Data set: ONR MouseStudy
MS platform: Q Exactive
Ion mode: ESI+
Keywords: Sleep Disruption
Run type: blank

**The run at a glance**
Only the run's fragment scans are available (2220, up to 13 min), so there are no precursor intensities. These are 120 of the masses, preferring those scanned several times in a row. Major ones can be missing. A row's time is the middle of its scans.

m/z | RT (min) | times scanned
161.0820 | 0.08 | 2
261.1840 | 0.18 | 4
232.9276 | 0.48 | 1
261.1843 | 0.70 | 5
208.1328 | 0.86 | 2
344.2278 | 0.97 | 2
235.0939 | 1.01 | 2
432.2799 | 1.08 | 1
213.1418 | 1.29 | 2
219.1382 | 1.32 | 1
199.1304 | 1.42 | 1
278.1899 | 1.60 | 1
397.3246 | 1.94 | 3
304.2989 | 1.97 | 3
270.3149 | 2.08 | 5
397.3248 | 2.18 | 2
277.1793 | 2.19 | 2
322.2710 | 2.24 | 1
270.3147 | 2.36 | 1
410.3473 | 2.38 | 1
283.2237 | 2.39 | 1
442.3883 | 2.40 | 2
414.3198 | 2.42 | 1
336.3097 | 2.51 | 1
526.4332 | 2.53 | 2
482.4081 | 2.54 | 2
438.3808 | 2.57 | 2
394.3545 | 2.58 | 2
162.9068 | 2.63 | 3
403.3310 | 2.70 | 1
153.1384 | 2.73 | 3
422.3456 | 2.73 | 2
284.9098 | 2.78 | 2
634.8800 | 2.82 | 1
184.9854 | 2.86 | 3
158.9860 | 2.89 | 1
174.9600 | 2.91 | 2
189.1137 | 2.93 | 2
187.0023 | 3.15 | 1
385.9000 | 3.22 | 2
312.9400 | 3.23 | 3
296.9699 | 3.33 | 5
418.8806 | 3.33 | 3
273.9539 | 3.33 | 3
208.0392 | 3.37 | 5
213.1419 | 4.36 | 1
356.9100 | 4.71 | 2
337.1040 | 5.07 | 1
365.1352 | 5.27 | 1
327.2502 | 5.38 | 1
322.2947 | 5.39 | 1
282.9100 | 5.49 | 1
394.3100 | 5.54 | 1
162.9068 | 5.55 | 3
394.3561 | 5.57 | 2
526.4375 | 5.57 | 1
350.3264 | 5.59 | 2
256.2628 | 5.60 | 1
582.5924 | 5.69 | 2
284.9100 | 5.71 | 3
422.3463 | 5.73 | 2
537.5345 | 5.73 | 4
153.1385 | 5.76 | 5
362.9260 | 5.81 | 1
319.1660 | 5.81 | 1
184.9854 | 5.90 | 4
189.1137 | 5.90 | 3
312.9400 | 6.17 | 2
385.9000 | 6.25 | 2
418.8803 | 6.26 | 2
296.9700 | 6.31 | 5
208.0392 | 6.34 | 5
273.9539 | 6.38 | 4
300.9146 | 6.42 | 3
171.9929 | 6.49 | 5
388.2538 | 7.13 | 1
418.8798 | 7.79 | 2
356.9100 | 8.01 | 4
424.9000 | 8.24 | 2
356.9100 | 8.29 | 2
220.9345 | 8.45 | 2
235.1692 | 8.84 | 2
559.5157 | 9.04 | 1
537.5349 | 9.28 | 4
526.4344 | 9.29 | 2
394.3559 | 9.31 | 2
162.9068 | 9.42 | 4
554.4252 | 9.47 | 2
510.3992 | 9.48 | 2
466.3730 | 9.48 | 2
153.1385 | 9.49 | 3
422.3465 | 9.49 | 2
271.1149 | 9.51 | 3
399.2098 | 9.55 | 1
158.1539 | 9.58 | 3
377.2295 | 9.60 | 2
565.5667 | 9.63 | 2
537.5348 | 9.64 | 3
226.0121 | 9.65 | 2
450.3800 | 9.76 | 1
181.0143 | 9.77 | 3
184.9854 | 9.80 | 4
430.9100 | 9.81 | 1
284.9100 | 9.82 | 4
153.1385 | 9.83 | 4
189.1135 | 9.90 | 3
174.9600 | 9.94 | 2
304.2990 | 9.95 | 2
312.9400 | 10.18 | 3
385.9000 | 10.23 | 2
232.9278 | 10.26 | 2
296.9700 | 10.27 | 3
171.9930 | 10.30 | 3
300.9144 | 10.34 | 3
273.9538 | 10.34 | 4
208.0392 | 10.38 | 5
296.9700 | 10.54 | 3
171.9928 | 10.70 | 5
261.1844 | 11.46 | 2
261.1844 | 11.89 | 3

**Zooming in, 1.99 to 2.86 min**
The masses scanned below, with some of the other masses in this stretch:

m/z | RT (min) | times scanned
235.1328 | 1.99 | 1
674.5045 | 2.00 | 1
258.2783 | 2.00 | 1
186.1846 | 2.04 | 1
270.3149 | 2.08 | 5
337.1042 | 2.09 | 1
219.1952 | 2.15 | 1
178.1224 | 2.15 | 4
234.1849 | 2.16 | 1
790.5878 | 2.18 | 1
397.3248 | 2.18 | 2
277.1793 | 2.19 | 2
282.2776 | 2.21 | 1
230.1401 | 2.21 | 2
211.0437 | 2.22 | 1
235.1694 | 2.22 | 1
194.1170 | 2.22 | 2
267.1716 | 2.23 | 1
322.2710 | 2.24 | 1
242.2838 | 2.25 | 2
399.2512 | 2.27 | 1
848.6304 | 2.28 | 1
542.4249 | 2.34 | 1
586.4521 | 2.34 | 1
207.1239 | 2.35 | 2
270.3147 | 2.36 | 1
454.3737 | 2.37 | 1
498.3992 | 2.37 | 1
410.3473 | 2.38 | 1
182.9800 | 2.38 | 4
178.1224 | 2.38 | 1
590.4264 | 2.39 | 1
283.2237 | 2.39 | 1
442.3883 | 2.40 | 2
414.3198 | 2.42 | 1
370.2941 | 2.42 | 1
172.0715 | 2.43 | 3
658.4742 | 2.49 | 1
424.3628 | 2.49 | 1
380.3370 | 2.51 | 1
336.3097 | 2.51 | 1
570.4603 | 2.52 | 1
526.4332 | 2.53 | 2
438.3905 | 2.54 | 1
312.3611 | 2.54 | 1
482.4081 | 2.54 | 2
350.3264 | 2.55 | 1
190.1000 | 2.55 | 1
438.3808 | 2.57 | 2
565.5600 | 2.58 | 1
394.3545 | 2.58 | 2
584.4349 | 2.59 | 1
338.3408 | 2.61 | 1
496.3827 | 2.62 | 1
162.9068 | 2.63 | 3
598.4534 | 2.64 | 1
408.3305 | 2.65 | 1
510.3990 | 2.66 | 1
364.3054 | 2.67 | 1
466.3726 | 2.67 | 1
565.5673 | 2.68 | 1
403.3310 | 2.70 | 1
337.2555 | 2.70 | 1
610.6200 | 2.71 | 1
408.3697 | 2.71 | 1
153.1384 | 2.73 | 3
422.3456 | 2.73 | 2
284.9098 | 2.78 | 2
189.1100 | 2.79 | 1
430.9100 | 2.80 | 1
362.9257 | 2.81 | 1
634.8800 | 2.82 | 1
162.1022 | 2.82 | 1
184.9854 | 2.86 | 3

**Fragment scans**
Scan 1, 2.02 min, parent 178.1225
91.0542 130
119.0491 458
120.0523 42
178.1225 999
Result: Composition C11H16NO+; not identified further.
Assigned peaks:
- 91.0542 C7H7+
- 119.0491 C8H7O+
- 178.1225 C11H16NO+ precursor

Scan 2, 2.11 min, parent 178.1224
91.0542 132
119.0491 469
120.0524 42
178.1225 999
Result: Composition C11H16NO+; not identified further.
Assigned peaks:
- 91.0542 C7H7+
- 119.0491 C8H7O+
- 178.1225 C11H16NO+ precursor

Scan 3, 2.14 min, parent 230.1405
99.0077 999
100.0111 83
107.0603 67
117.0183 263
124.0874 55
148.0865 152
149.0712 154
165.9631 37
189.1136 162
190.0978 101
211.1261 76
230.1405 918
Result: Tentative composition C12H16N5+. A better scan would help confirm this.

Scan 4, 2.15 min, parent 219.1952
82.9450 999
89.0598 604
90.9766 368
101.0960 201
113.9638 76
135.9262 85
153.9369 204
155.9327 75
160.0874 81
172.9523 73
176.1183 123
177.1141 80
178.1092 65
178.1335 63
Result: Tentative composition C12H27O3+.

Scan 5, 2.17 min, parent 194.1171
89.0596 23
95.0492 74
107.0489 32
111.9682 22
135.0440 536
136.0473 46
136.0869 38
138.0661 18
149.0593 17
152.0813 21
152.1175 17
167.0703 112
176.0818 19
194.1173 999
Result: Composition C11H16NO2+; not identified further.
Chance of each structure for C11H16NO2 [M]+:
- 0.09 (4-carboxyphenyl)methyl-trimethylazanium, C[N+](C)(C)Cc1ccc(C(=O)O)cc1
- 0.05 C[N+](C)(C)CC(=O)c1ccc(O)cc1 (in silico)
- 0.86 none of these
Assigned peaks:
- 95.0492 C6H7O+
- 107.0489 C7H7O+
- 135.0440 C8H7O2+
- 194.1173 C11H16NO2+ precursor

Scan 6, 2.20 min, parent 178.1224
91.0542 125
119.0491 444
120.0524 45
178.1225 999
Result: Composition C11H16NO+; not identified further.
Assigned peaks:
- 91.0542 C7H7+
- 119.0491 C8H7O+
- 178.1225 C11H16NO+ precursor

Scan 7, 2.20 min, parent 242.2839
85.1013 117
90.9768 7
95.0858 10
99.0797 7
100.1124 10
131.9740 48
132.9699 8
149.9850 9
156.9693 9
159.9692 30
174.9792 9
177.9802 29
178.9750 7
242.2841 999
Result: Composition C16H36N+; not identified further. Class: Organonitrogen compounds.
Assigned peaks:
- 85.1013 C6H13+
- 100.1124 C6H14N+
- 242.2841 C16H36N+ precursor

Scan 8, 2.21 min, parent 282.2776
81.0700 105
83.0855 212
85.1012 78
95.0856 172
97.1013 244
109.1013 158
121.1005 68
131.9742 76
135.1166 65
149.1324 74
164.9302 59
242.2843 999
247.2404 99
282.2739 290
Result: Composition C18H36NO+; not identified further.
Assigned peaks:
- 81.0700 C6H9+
- 83.0855 C6H11+
- 85.1012 C6H13+
- 95.0856 C7H11+
- 97.1013 C7H13+
- 109.1013 C8H13+
- 121.1005 C9H13+
- 135.1166 C10H15+
- 149.1324 C11H17+
- 247.2404 C18H31+

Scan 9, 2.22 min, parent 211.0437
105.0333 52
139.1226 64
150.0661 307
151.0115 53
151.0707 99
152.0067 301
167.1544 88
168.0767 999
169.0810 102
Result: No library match. Formula: undetermined.

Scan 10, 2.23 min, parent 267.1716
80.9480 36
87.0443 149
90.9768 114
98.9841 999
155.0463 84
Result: [M+H]+ of C12H27O4P: Tributyl phosphate, CCCCOP(=O)(OCCCC)OCCCC. Class: Organic phosphoric acids and derivatives.
Chance of each structure for C12H27O4P [M+H]+:
- 0.93 Tributyl phosphate, CCCCOP(=O)(OCCCC)OCCCC
- 0.07 none of these
Assigned peaks:
- 98.9841 H4O4P+
- 155.0463 C4H12O4P+

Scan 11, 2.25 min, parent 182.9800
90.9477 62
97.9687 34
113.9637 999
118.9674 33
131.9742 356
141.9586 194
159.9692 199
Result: Likely inorganic or metal-containing ion.

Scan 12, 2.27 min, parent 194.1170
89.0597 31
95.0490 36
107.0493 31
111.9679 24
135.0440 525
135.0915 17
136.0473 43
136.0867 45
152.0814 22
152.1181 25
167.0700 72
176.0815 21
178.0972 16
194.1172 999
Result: Composition C11H16NO2+; not identified further.
Assigned peaks:
- 95.0490 C6H7O+
- 107.0493 C7H7O+
- 135.0440 C8H7O2+
- 194.1172 C11H16NO2+ precursor

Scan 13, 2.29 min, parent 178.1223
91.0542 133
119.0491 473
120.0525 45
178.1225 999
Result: Composition C11H16NO+; not identified further.
Assigned peaks:
- 91.0542 C7H7+
- 119.0491 C8H7O+
- 178.1225 C11H16NO+ precursor

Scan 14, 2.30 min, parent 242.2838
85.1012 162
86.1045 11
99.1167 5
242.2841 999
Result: Composition C16H36N+; not identified further. Class: Organonitrogen compounds.
Assigned peaks:
- 85.1012 C6H13+
- 242.2841 C16H36N+ precursor

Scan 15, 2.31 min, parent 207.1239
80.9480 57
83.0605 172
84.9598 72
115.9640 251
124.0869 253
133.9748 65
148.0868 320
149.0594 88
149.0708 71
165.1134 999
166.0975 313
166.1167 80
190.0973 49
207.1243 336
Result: Composition C10H15N4O+; not identified further.
Assigned peaks:
- 83.0605 C4H7N2+
- 124.0869 C6H10N3+
- 148.0868 C8H10N3+
- 149.0708 C8H9N2O+
- 165.1134 C8H13N4+
- 166.0975 C8H12N3O+
- 190.0973 C10H12N3O+
- 207.1243 C10H15N4O+ precursor

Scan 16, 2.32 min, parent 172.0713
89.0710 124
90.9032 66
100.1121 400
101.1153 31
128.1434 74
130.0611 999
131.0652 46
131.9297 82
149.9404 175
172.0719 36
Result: Ion C6H10N3O3+, likely [M+H]+ of C6H9N3O3; structure open.
Assigned peaks:
- 89.0710 C3H9N2O+
- 130.0611 C4H8N3O2+
- 172.0719 C6H10N3O3+ precursor

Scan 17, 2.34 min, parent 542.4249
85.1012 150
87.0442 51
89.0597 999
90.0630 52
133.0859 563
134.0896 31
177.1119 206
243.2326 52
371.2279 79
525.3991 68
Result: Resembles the [M+NH4]+ spectrum of Polidocanol (CCCCCCCCCCCCOCCOCCOCCOCCOCCOCCOCCOCCOCCO, m/z 600.4681); the precursor differs by -C3H6O. (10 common, 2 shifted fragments) Likely C27H56O9, observed as [M+NH4]+. The formula is firmer than the structure.
Assigned peaks:
- 85.1012 C6H13+
- 87.0442 C4H7O2+
- 89.0597 C4H9O2+
- 133.0859 C6H13O3+
- 177.1119 C8H17O4+
- 243.2326 C15H31O2+
- 371.2279 C16H35O9+
- 525.3991 C27H57O9+

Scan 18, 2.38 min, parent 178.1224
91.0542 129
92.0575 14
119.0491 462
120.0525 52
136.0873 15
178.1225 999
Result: Composition C11H16NO+; not identified further.
Assigned peaks:
- 91.0542 C7H7+
- 119.0491 C8H7O+
- 178.1225 C11H16NO+ precursor

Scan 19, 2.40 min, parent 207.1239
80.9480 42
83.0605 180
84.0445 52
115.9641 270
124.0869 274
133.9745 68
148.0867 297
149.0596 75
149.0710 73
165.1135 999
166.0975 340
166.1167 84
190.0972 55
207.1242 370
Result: Composition C10H15N4O+; not identified further.
Assigned peaks:
- 83.0605 C4H7N2+
- 84.0445 C4H6NO+
- 124.0869 C6H10N3+
- 148.0867 C8H10N3+
- 149.0710 C8H9N2O+
- 165.1135 C8H13N4+
- 166.0975 C8H12N3O+
- 190.0972 C10H12N3O+
- 207.1242 C10H15N4O+ precursor

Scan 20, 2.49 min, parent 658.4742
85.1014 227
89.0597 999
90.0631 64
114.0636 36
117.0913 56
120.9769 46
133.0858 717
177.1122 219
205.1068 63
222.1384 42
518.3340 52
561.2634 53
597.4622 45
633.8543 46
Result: Ion C32H68NO12+, likely [M+NH4]+ of C32H64O12; structure open.
Chance of each structure for C32H64O12 [M+NH4]+:
- 0.06 CCCCCCCCCCCC(=O)OCCOCCOCCOCCOCCOCCOCCOCCOCCOCCO
- 0.05 CCCCCCCCCCOCCOCCOCCOCCOCCOCCOCCOCCOCCOCCOC(C)=O
- 0.04 CCCCCCCCCCCCOCCOCCOCCOCCOCCOCCOCCOCCOCCOCC(=O)O
- 0.03 CCCCCCCCCCCOCCOCCOCCOCCOCCOCCOCCOCCOCCOCCC(=O)O (in silico)
- 0.82 none of these
Assigned peaks:
- 85.1014 C6H13+
- 89.0597 C4H9O2+
- 117.0913 C6H13O2+
- 133.0858 C6H13O3+
- 177.1122 C8H17O4+
- 205.1068 C9H17O5+

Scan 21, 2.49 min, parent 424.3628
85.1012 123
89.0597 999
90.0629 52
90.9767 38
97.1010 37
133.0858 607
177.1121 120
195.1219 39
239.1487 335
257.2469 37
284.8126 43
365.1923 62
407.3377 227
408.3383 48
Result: [M+NH4]+ of C22H46O6: Laureth-5, CCCCCCCCCCCCOCCOCCOCCOCCOCCO, or an isomer much like it. Class: Organooxygen compounds.
Chance of each structure for C22H46O6 [M+NH4]+:
- 0.47 Laureth-5, CCCCCCCCCCCCOCCOCCOCCOCCOCCO
- 0.53 none of these
Assigned peaks:
- 85.1012 C6H13+
- 239.1487 C10H23O6+
- 407.3377 C22H47O6+

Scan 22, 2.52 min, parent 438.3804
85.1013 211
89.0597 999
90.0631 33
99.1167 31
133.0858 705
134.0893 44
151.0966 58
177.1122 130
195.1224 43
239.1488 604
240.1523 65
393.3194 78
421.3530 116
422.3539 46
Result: Ion C23H52NO6+, likely [M+NH4]+ of C23H48O6; structure open.
Assigned peaks:
- 85.1013 C6H13+
- 151.0966 C6H15O4+
- 195.1224 C8H19O5+
- 239.1488 C10H23O6+
- 393.3194 C21H45O6+
- 421.3530 C23H49O6+

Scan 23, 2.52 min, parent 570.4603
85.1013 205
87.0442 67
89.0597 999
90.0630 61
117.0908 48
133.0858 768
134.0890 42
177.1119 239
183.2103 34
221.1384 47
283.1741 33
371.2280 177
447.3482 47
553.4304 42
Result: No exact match. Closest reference: Polidocanol, CCCCCCCCCCCCOCCOCCOCCOCCOCCOCCOCCOCCOCCO ([M+NH4]+ 600.4681), shifted by -30.0106 (-CH2O). 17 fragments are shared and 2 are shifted. So [M+NH4]+ of C29H60O9. The formula is firmer than the structure.
Assigned peaks:
- 85.1013 C6H13+
- 87.0442 C4H7O2+
- 89.0597 C4H9O2+
- 117.0908 C6H13O2+
- 133.0858 C6H13O3+
- 177.1119 C8H17O4+
- 183.2103 C13H27+
- 221.1384 C10H21O5+
- 283.1741 C12H27O7+
- 371.2280 C16H35O9+
- 553.4304 C29H61O9+

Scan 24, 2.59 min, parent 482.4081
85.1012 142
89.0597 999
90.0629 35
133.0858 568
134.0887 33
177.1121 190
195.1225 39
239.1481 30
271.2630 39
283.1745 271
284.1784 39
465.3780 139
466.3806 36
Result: Ion C25H56NO7+, likely [M+NH4]+ of C25H52O7; structure open. Class: Organooxygen compounds.
Chance of each structure for C25H52O7 [M+NH4]+:
- 0.50 CCCCCCCCCCCCCOCCOCCOCCOCCOCCOCCO
- 0.50 none of these
Assigned peaks:
- 85.1012 C6H13+
- 283.1745 C12H27O7+
- 465.3780 C25H53O7+

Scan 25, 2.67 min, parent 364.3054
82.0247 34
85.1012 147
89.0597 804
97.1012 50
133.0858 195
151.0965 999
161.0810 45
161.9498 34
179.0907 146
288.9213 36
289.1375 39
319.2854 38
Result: Ion C19H42NO5+, likely [M+NH4]+ of C19H38O5; structure open.
Assigned peaks:
- 85.1012 C6H13+
- 97.1012 C7H13+
- 151.0965 C6H15O4+
- 161.0810 C7H13O4+
- 179.0907 C7H15O5+

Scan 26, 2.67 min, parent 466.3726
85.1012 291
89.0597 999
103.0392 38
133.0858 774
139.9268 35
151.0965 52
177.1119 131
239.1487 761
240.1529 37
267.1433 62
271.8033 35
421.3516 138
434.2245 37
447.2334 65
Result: Ion C24H52NO7+, likely [M+NH4]+ of C24H48O7; structure open. Class: Carboxylic acids and derivatives.
Assigned peaks:
- 85.1012 C6H13+
- 151.0965 C6H15O4+
- 239.1487 C10H23O6+
- 267.1433 C11H23O7+
- 421.3516 C23H49O6+

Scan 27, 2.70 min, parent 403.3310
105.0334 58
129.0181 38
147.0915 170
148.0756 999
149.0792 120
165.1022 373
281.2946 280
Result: Ion C25H43N2O2+, likely [M+H]+ of C25H42N2O2; structure open.
Assigned peaks:
- 105.0334 C7H5O+
- 147.0915 C9H11N2+
- 148.0756 C9H10NO+
- 165.1022 C9H13N2O+
- 281.2946 C18H37N2+

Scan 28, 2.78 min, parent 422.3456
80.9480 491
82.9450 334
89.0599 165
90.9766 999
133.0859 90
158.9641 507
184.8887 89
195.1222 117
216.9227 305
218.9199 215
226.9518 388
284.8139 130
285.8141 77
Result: Composition C22H48NO6+; not identified further. A better scan would help confirm this. Some main peaks are unassigned, so the spectrum may be mixed.

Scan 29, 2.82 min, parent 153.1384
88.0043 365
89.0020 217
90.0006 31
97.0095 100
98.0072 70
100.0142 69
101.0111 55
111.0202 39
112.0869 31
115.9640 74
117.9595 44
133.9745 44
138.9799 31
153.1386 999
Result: Tentative composition C9H17N2+. This ion alone may not settle the call.

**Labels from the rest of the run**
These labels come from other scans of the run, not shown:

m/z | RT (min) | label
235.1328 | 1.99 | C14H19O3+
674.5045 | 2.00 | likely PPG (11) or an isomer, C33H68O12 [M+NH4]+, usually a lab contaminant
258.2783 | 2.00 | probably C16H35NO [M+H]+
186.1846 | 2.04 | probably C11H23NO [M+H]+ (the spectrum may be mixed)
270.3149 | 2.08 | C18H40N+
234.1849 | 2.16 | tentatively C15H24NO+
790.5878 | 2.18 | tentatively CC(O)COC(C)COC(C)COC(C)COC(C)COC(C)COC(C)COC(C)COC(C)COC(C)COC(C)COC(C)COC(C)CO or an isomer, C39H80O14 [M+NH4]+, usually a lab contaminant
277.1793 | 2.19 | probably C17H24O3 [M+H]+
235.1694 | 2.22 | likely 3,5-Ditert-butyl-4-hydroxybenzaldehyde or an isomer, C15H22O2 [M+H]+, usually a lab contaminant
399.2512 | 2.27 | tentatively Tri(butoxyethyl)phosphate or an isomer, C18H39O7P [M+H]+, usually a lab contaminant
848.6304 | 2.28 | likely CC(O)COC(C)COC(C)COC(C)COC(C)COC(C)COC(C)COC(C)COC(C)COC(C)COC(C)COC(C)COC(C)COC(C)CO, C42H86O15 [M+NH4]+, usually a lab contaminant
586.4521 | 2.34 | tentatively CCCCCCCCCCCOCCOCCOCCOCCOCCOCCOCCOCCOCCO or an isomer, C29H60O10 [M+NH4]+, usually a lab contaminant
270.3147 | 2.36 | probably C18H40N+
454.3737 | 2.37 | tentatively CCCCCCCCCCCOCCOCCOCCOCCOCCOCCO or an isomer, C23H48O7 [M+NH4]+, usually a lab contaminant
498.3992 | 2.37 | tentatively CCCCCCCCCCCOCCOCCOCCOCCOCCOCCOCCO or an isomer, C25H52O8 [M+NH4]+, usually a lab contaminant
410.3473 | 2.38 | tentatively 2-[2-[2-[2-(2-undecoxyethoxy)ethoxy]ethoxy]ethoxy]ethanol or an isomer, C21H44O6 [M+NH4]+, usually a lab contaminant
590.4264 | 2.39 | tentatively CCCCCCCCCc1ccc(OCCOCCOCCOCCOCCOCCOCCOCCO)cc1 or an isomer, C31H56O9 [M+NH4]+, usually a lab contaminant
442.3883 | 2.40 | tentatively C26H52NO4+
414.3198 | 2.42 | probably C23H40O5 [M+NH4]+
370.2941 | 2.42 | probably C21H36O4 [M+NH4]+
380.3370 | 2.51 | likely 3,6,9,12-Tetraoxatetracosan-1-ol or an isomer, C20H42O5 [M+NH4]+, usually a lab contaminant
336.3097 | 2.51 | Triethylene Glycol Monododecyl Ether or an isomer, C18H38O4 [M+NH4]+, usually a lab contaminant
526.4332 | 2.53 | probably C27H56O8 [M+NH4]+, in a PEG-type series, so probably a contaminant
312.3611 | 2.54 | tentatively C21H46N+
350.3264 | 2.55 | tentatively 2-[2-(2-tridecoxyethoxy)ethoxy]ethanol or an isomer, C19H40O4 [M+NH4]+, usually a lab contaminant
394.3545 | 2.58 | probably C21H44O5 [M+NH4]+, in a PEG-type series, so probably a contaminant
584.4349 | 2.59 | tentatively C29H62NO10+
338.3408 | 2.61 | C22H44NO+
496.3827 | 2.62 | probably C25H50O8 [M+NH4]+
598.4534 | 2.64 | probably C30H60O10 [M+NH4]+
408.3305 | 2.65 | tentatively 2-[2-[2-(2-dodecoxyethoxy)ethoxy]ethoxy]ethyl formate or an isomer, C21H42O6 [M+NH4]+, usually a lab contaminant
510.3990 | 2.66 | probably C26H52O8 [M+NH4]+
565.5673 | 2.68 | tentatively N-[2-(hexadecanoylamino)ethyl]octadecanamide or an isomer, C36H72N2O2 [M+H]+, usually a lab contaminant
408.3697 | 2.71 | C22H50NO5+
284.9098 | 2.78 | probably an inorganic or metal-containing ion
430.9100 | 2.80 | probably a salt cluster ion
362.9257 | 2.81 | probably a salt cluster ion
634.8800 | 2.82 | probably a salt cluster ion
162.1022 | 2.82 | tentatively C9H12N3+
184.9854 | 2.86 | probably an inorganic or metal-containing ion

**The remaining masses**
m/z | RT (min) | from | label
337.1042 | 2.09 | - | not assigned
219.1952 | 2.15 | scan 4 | tentatively C12H27O3+
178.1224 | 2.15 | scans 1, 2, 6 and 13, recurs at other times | C11H16NO+ (perhaps background, or a peak's tail)
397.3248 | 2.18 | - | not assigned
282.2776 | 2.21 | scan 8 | C18H36NO+
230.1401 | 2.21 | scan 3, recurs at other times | tentatively C12H16N5+ (perhaps background, or a peak's tail)
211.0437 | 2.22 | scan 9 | not assigned
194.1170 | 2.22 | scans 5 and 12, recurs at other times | C11H16NO2+ (perhaps background, or a peak's tail)
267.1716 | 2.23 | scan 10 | Tributyl phosphate, C12H27O4P [M+H]+, usually a lab contaminant
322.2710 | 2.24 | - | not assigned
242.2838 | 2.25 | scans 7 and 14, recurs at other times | C16H36N+ (perhaps background, or a peak's tail)
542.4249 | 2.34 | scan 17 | probably C27H56O9 [M+NH4]+, in a PEG-type series, so probably a contaminant
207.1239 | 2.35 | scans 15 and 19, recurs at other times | C10H15N4O+ (perhaps background, or a peak's tail)
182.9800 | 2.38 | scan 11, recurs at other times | probably an inorganic or metal-containing ion (perhaps background, or a peak's tail)
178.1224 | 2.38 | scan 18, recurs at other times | C11H16NO+ (perhaps background, or a peak's tail)
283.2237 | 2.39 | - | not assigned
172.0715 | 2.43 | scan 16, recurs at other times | probably C6H9N3O3 [M+H]+ (perhaps background, or a peak's tail)
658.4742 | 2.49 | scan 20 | probably C32H64O12 [M+NH4]+
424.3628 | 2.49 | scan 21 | Laureth-5 or an isomer, C22H46O6 [M+NH4]+, usually a lab contaminant
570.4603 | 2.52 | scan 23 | probably C29H60O9 [M+NH4]+, in a PEG-type series, so probably a contaminant
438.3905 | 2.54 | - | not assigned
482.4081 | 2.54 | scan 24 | probably C25H52O7 [M+NH4]+, in a PEG-type series, so probably a contaminant
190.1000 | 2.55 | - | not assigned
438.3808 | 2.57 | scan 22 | probably C23H48O6 [M+NH4]+, in a PEG-type series, so probably a contaminant
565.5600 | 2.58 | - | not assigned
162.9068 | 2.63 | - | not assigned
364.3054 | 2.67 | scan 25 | probably C19H38O5 [M+NH4]+
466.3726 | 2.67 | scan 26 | probably C24H48O7 [M+NH4]+
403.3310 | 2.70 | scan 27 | probably C25H42N2O2 [M+H]+
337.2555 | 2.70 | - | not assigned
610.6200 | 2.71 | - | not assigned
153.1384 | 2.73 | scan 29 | tentatively C9H17N2+
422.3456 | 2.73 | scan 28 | probably C22H48NO6+ (the spectrum may be mixed)
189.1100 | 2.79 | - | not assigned